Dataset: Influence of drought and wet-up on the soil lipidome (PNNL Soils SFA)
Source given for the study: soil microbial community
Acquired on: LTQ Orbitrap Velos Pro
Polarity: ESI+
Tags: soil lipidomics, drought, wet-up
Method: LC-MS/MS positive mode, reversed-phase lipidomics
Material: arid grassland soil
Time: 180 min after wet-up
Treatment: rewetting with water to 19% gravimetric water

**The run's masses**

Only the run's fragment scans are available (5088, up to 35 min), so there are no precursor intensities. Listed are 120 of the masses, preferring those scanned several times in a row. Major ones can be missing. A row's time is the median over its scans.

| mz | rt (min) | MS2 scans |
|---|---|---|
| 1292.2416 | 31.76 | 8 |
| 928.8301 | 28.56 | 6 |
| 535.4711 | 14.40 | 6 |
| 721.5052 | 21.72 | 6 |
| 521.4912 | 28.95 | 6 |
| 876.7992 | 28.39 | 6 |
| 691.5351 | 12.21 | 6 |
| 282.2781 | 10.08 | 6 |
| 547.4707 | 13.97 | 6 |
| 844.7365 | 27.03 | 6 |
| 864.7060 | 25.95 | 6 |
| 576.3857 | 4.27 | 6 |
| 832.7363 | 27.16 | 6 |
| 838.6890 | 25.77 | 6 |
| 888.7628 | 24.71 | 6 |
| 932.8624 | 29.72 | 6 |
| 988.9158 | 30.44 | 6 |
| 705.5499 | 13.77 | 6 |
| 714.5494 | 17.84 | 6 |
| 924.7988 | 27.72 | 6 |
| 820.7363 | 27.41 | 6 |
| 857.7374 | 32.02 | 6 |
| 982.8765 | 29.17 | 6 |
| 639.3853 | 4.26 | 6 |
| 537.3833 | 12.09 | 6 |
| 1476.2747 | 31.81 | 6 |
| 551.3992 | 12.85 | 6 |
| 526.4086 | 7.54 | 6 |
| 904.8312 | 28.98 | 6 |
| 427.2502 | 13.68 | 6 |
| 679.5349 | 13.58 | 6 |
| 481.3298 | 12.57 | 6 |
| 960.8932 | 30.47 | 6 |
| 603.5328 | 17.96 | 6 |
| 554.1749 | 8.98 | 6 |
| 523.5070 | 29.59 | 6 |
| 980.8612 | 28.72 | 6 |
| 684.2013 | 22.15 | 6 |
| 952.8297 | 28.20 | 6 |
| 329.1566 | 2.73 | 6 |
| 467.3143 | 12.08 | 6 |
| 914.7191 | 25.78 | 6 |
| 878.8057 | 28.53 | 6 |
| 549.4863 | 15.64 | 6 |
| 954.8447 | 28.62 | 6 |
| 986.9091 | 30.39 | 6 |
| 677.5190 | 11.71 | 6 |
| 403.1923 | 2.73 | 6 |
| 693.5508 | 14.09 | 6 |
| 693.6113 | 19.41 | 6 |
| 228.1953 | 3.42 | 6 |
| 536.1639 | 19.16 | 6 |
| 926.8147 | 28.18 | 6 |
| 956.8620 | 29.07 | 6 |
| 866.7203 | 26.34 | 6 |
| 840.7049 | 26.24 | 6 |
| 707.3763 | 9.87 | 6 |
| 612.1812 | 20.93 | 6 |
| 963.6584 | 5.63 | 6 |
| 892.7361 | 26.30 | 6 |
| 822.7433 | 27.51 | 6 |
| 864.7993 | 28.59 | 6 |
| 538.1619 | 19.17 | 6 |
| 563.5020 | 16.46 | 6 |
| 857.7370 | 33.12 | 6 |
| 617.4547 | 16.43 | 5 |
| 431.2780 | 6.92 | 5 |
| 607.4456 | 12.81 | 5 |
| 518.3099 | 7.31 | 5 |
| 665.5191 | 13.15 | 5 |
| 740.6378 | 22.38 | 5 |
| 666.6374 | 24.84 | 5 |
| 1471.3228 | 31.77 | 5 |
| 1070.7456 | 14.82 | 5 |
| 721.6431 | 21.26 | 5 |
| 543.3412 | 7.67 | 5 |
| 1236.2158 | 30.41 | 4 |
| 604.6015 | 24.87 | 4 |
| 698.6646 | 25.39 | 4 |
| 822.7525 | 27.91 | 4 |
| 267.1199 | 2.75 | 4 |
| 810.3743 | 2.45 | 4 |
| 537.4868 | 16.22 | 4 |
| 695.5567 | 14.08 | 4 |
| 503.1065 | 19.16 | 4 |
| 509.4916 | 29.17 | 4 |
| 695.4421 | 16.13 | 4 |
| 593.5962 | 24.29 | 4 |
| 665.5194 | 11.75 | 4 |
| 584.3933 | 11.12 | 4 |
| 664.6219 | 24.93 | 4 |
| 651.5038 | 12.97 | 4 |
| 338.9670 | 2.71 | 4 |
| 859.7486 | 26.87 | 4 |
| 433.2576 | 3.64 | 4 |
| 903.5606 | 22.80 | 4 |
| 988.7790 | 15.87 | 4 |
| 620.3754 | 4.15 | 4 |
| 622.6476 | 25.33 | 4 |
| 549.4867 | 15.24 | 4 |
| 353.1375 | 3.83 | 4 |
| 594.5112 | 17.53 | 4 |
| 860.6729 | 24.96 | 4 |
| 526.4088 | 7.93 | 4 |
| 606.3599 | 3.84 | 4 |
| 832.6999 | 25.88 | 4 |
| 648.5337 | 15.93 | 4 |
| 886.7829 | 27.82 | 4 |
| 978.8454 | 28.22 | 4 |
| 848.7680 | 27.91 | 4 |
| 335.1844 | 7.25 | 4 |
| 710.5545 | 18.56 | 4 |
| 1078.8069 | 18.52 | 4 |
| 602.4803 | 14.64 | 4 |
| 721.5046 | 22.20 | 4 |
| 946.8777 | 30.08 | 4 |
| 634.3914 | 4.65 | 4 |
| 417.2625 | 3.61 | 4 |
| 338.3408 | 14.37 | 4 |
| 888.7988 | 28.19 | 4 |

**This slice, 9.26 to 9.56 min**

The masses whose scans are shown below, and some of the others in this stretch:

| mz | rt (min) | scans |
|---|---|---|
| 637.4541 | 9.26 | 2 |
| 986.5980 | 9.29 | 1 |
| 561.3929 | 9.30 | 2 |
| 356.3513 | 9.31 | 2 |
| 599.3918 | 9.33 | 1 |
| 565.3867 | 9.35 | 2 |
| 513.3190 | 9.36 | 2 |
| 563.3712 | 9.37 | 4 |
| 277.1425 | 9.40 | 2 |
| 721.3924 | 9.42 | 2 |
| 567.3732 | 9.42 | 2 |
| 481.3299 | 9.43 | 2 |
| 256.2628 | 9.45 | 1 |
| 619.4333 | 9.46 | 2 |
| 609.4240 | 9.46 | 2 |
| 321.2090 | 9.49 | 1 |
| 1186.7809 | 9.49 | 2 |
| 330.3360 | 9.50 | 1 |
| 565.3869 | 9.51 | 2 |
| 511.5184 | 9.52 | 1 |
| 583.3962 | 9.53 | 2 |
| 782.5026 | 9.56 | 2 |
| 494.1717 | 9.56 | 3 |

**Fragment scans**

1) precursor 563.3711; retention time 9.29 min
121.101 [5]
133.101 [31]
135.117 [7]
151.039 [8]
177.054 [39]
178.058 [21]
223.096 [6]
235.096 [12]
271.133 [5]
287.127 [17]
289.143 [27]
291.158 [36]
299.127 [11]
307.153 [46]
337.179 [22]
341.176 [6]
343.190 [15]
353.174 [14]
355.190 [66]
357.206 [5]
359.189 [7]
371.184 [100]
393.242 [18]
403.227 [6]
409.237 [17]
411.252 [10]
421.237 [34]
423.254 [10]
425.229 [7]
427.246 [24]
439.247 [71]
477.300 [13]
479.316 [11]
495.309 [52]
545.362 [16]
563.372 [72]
Tentative composition C36H51O5+.
Peak formulas, by exact mass:
121.101: C9H13+
133.101: C10H13+
135.117: C10H15+
151.039: C8H7O3+
177.054: C10H9O3+
223.096: C12H15O4+
235.096: C13H15O4+
271.133: C17H19O3+
287.127: C17H19O4+
289.143: C17H21O4+
291.158: C17H23O4+
299.127: C18H19O4+
307.153: C17H23O5+
337.179: C22H25O3+
343.190: C21H27O4+
353.174: C22H25O4+
355.190: C22H27O4+
357.206: C22H29O4+
371.184: C22H27O5+
393.242: C26H33O3+
403.227: C27H31O3+
409.237: C26H33O4+
411.252: C26H35O4+
421.237: C27H33O4+
423.254: C27H35O4+
427.246: C26H35O5+
439.247: C27H35O5+
477.300: C31H41O4+ (C5H10O lost)
495.309: C31H43O5+ (C5H8 lost)
545.362: C36H49O4+ (H2O lost)
563.372: precursor

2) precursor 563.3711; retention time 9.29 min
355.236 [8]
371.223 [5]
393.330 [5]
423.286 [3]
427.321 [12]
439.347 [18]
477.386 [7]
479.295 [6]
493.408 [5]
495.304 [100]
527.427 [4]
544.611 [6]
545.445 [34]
Tentative composition C36H51O5+. Another ion of the same compound would help confirm this. Some main peaks are unassigned, so the spectrum may be mixed.

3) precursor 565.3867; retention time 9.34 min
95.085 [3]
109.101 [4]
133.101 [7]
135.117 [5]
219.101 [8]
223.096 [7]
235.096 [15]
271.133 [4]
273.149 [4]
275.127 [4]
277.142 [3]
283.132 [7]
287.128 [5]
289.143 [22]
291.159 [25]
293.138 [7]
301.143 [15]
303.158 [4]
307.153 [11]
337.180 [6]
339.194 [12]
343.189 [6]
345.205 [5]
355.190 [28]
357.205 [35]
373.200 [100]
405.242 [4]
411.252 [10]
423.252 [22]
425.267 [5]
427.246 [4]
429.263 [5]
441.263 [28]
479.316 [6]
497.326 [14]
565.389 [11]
Tentative composition C36H53O5+. Class: Prenol lipids.
Peak formulas, by exact mass:
133.101: C10H13+
135.117: C10H15+
219.101: C13H15O3+
223.096: C12H15O4+
235.096: C13H15O4+
271.133: C17H19O3+
275.127: C16H19O4+
283.132: C18H19O3+
287.128: C17H19O4+
289.143: C17H21O4+
291.159: C17H23O4+
293.138: C16H21O5+
301.143: C18H21O4+
303.158: C18H23O4+
307.153: C17H23O5+
337.180: C22H25O3+
339.194: C22H27O3+
343.189: C21H27O4+
345.205: C21H29O4+
355.190: C22H27O4+
357.205: C22H29O4+
373.200: C22H29O5+
411.252: C26H35O4+
423.252: C27H35O4+
425.267: C27H37O4+
429.263: C26H37O5+
441.263: C27H37O5+
479.316: C31H43O4+ (C5H10O lost)
497.326: C31H45O5+ (C5H8 lost)
565.389: precursor

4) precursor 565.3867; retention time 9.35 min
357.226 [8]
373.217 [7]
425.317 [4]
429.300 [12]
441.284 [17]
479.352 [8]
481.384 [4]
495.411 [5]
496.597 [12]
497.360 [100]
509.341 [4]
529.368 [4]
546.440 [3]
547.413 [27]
Tentative composition C36H53O5+. Class: Prenol lipids. A better scan would help confirm this.
Peak formulas, by exact mass:
429.300: C27H41O4+
479.352: C32H47O3+ (C4H6O2 lost)
497.360: C32H49O4+ (C4H4O lost)

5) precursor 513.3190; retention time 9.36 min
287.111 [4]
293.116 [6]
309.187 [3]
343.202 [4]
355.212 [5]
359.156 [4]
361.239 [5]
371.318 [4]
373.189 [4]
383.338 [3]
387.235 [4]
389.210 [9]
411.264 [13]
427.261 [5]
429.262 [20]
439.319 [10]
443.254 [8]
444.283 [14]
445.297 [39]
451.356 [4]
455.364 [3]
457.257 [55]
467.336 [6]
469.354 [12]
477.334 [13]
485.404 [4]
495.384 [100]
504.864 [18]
Ion formula C31H45O6+; adduct and structure open. A better scan would help confirm this.

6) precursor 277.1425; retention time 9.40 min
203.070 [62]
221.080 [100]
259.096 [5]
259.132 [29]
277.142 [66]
Ion formula C16H21O4+; adduct and structure open.
Peak formulas, by exact mass:
203.070: C12H11O3+ (C4H10O lost)
221.080: C12H13O4+ (C4H8 lost)
259.132: C16H19O3+ (H2O lost)
277.142: precursor

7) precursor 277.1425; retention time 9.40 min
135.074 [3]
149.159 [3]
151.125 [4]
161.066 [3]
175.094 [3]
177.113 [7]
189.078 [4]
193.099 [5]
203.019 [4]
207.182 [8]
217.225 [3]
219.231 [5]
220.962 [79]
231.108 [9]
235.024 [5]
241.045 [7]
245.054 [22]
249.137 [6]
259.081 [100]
Ion formula C16H21O4+; adduct and structure open. A better scan would help confirm this. Some main peaks are unassigned, so the spectrum may be mixed.

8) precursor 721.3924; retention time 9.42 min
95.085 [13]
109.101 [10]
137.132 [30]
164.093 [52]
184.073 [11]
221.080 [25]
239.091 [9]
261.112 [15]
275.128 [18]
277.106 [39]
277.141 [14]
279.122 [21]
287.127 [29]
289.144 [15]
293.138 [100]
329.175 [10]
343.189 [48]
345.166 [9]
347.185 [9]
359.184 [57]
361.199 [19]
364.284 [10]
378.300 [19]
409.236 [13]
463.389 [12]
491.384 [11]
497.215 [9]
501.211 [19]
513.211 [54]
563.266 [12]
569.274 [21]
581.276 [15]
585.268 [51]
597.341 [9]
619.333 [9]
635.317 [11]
Small ions: 164.093 C7H10N5+, 137.132 C10H17+, 109.101 C8H13+, 95.085 C7H11+. No formula scored well. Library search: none.

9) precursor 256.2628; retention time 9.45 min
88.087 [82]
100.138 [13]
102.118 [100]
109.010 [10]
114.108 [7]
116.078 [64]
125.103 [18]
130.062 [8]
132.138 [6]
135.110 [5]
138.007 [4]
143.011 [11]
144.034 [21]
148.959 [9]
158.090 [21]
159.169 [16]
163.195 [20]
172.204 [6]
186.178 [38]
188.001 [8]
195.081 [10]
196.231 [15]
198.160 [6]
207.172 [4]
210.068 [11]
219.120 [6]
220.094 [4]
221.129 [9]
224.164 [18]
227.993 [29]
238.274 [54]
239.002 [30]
Tentative composition C16H34NO+. Some main peaks are unassigned, so the spectrum may be mixed.

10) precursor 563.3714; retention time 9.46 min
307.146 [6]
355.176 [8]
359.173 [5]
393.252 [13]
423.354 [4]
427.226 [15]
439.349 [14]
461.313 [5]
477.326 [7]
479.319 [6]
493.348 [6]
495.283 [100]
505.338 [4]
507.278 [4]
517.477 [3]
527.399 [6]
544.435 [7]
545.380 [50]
Tentative composition C36H51O5+. Another ion of the same compound would help confirm this. Some main peaks are unassigned, so the spectrum may be mixed.

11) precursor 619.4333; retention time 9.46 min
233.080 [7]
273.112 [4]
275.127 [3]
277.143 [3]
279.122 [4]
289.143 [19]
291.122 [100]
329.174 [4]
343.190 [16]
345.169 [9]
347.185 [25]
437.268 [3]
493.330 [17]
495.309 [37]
Candidate ion formulas, none certain: C40H59O5+, score 0.77. The first would be C40H58O5 as [M+H]+. Assuming C40H59O5+: assigned product ions: 495.309 C31H43O5+, 493.330 C32H45O4+, 347.185 C20H27O5+, 345.169 C20H25O5+, 343.190 C21H27O4+, 291.122 C16H19O5+, 289.143 C17H21O4+, 233.080 C13H13O4+. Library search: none.

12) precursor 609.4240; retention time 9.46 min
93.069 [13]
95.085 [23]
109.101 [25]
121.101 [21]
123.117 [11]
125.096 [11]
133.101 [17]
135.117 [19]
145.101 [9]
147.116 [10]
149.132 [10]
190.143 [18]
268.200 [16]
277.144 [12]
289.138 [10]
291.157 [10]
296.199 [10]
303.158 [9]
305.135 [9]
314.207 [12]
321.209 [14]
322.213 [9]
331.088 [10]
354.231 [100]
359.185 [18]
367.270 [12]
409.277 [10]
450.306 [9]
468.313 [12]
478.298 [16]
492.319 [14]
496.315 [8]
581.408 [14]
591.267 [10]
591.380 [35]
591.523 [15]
Small ions: 149.132 C11H17+, 147.116 C11H15+, 145.101 C11H13+, 135.117 C10H15+, 133.101 C10H13+, 125.096 C8H13O+, 123.117 C9H15+, 121.101 C9H13+, 109.101 C8H13+, 95.085 C7H11+, 93.069 C7H9+. No formula scored well. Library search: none.

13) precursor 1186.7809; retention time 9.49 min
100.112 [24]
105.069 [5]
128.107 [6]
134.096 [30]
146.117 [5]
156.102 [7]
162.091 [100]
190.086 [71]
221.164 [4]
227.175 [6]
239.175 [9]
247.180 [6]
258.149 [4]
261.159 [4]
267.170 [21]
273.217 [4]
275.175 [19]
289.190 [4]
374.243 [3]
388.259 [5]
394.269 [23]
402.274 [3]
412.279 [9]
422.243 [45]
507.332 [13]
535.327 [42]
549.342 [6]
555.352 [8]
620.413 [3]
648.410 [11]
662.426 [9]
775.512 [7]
Small ions: 156.102 C8H14NO2+, 146.117 C7H16NO2+, 134.096 C9H12N+, 128.107 C7H14NO+, 105.069 C8H9+, 100.112 C6H14N+. No formula scored well. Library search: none.

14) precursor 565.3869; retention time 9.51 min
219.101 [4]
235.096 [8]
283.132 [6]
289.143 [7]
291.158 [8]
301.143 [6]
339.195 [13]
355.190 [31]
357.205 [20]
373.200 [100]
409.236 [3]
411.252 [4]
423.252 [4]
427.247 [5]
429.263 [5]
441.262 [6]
Tentative composition C36H53O5+. Class: Prenol lipids.
Peak formulas, by exact mass:
219.101: C13H15O3+
235.096: C13H15O4+
283.132: C18H19O3+
289.143: C17H21O4+
291.158: C17H23O4+
301.143: C18H21O4+
339.195: C22H27O3+
355.190: C22H27O4+
357.205: C22H29O4+
373.200: C22H29O5+
411.252: C26H35O4+
423.252: C27H35O4+
427.247: C26H35O5+
429.263: C26H37O5+
441.262: C27H37O5+

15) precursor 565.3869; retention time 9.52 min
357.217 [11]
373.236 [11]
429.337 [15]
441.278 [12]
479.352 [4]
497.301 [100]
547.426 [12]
Tentative composition C36H53O5+. A better scan would help confirm this. Some main peaks are unassigned, so the spectrum may be mixed.

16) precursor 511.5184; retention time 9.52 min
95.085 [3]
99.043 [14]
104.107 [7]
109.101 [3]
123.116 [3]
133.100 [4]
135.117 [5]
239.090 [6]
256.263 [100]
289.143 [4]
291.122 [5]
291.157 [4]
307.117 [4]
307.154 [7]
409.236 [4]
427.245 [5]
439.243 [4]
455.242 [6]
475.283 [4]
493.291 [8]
Tentative composition C32H67N2O2+.
Peak formulas, by exact mass:
99.043: C5H7O2+
104.107: C5H14NO+
135.117: C10H15+
256.263: C16H34NO+

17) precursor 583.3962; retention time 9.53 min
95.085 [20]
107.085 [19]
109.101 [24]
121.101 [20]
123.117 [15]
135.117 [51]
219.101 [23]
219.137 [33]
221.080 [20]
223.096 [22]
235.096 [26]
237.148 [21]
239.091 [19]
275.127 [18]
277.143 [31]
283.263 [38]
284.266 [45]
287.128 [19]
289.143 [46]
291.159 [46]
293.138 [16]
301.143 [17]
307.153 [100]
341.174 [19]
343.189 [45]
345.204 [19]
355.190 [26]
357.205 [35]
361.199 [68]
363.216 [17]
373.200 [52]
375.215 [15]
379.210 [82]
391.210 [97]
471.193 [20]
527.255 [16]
Tentative composition C36H55O6+.
Peak formulas, by exact mass:
95.085: C7H11+
107.085: C8H11+
109.101: C8H13+
121.101: C9H13+
123.117: C9H15+
135.117: C10H15+
219.101: C13H15O3+
219.137: C14H19O2+
221.080: C12H13O4+
223.096: C12H15O4+
235.096: C13H15O4+
237.148: C14H21O3+
239.091: C12H15O5+
275.127: C16H19O4+
277.143: C16H21O4+
283.263: C18H35O2+
287.128: C17H19O4+
289.143: C17H21O4+
291.159: C17H23O4+
293.138: C16H21O5+
301.143: C18H21O4+
307.153: C17H23O5+
341.174: C21H25O4+
343.189: C21H27O4+
345.204: C21H29O4+
355.190: C22H27O4+
357.205: C22H29O4+
361.199: C21H29O5+
363.216: C21H31O5+
373.200: C22H29O5+
375.215: C22H31O5+
379.210: C21H31O6+
391.210: C22H31O6+

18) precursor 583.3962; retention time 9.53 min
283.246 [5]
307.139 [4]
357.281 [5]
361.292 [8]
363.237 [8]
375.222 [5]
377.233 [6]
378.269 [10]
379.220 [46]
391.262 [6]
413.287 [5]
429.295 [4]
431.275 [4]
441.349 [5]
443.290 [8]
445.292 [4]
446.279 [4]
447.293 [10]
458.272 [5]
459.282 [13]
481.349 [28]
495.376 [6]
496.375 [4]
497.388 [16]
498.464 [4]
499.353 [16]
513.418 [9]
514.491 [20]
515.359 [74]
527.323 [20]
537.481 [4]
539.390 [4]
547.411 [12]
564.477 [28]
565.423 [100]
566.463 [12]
Tentative composition C36H55O6+. A better scan would help confirm this. Some main peaks are unassigned, so the spectrum may be mixed.

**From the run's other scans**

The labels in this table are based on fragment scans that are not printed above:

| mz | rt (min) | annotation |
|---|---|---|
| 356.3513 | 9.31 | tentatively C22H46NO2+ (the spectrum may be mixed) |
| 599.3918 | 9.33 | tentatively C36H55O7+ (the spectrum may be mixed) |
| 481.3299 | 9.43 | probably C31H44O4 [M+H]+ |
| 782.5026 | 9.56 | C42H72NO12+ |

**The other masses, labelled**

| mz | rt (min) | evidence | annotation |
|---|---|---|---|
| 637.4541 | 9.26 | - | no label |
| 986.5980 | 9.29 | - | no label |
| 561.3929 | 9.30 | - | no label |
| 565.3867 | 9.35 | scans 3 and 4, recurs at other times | tentatively C36H53O5+ (perhaps background, or a peak's tail) |
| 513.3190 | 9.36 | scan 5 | probably C31H45O6+ |
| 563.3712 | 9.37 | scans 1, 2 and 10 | tentatively C36H51O5+ |
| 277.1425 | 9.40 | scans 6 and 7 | C16H21O4+ |
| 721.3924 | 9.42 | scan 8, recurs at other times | no label (perhaps background, or a peak's tail) |
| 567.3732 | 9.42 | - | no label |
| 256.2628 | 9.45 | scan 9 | tentatively C16H34NO+ (the spectrum may be mixed) |
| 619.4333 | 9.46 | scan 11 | no label |
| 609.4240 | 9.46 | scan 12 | no label |
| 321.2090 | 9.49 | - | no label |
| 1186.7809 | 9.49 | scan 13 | no label |
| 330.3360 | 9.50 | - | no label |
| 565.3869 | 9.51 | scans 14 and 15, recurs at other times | tentatively C36H53O5+ (perhaps background, or a peak's tail) |
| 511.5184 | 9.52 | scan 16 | tentatively C32H67N2O2+ |
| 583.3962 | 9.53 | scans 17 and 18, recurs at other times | tentatively C36H55O6+ (perhaps background, or a peak's tail) |
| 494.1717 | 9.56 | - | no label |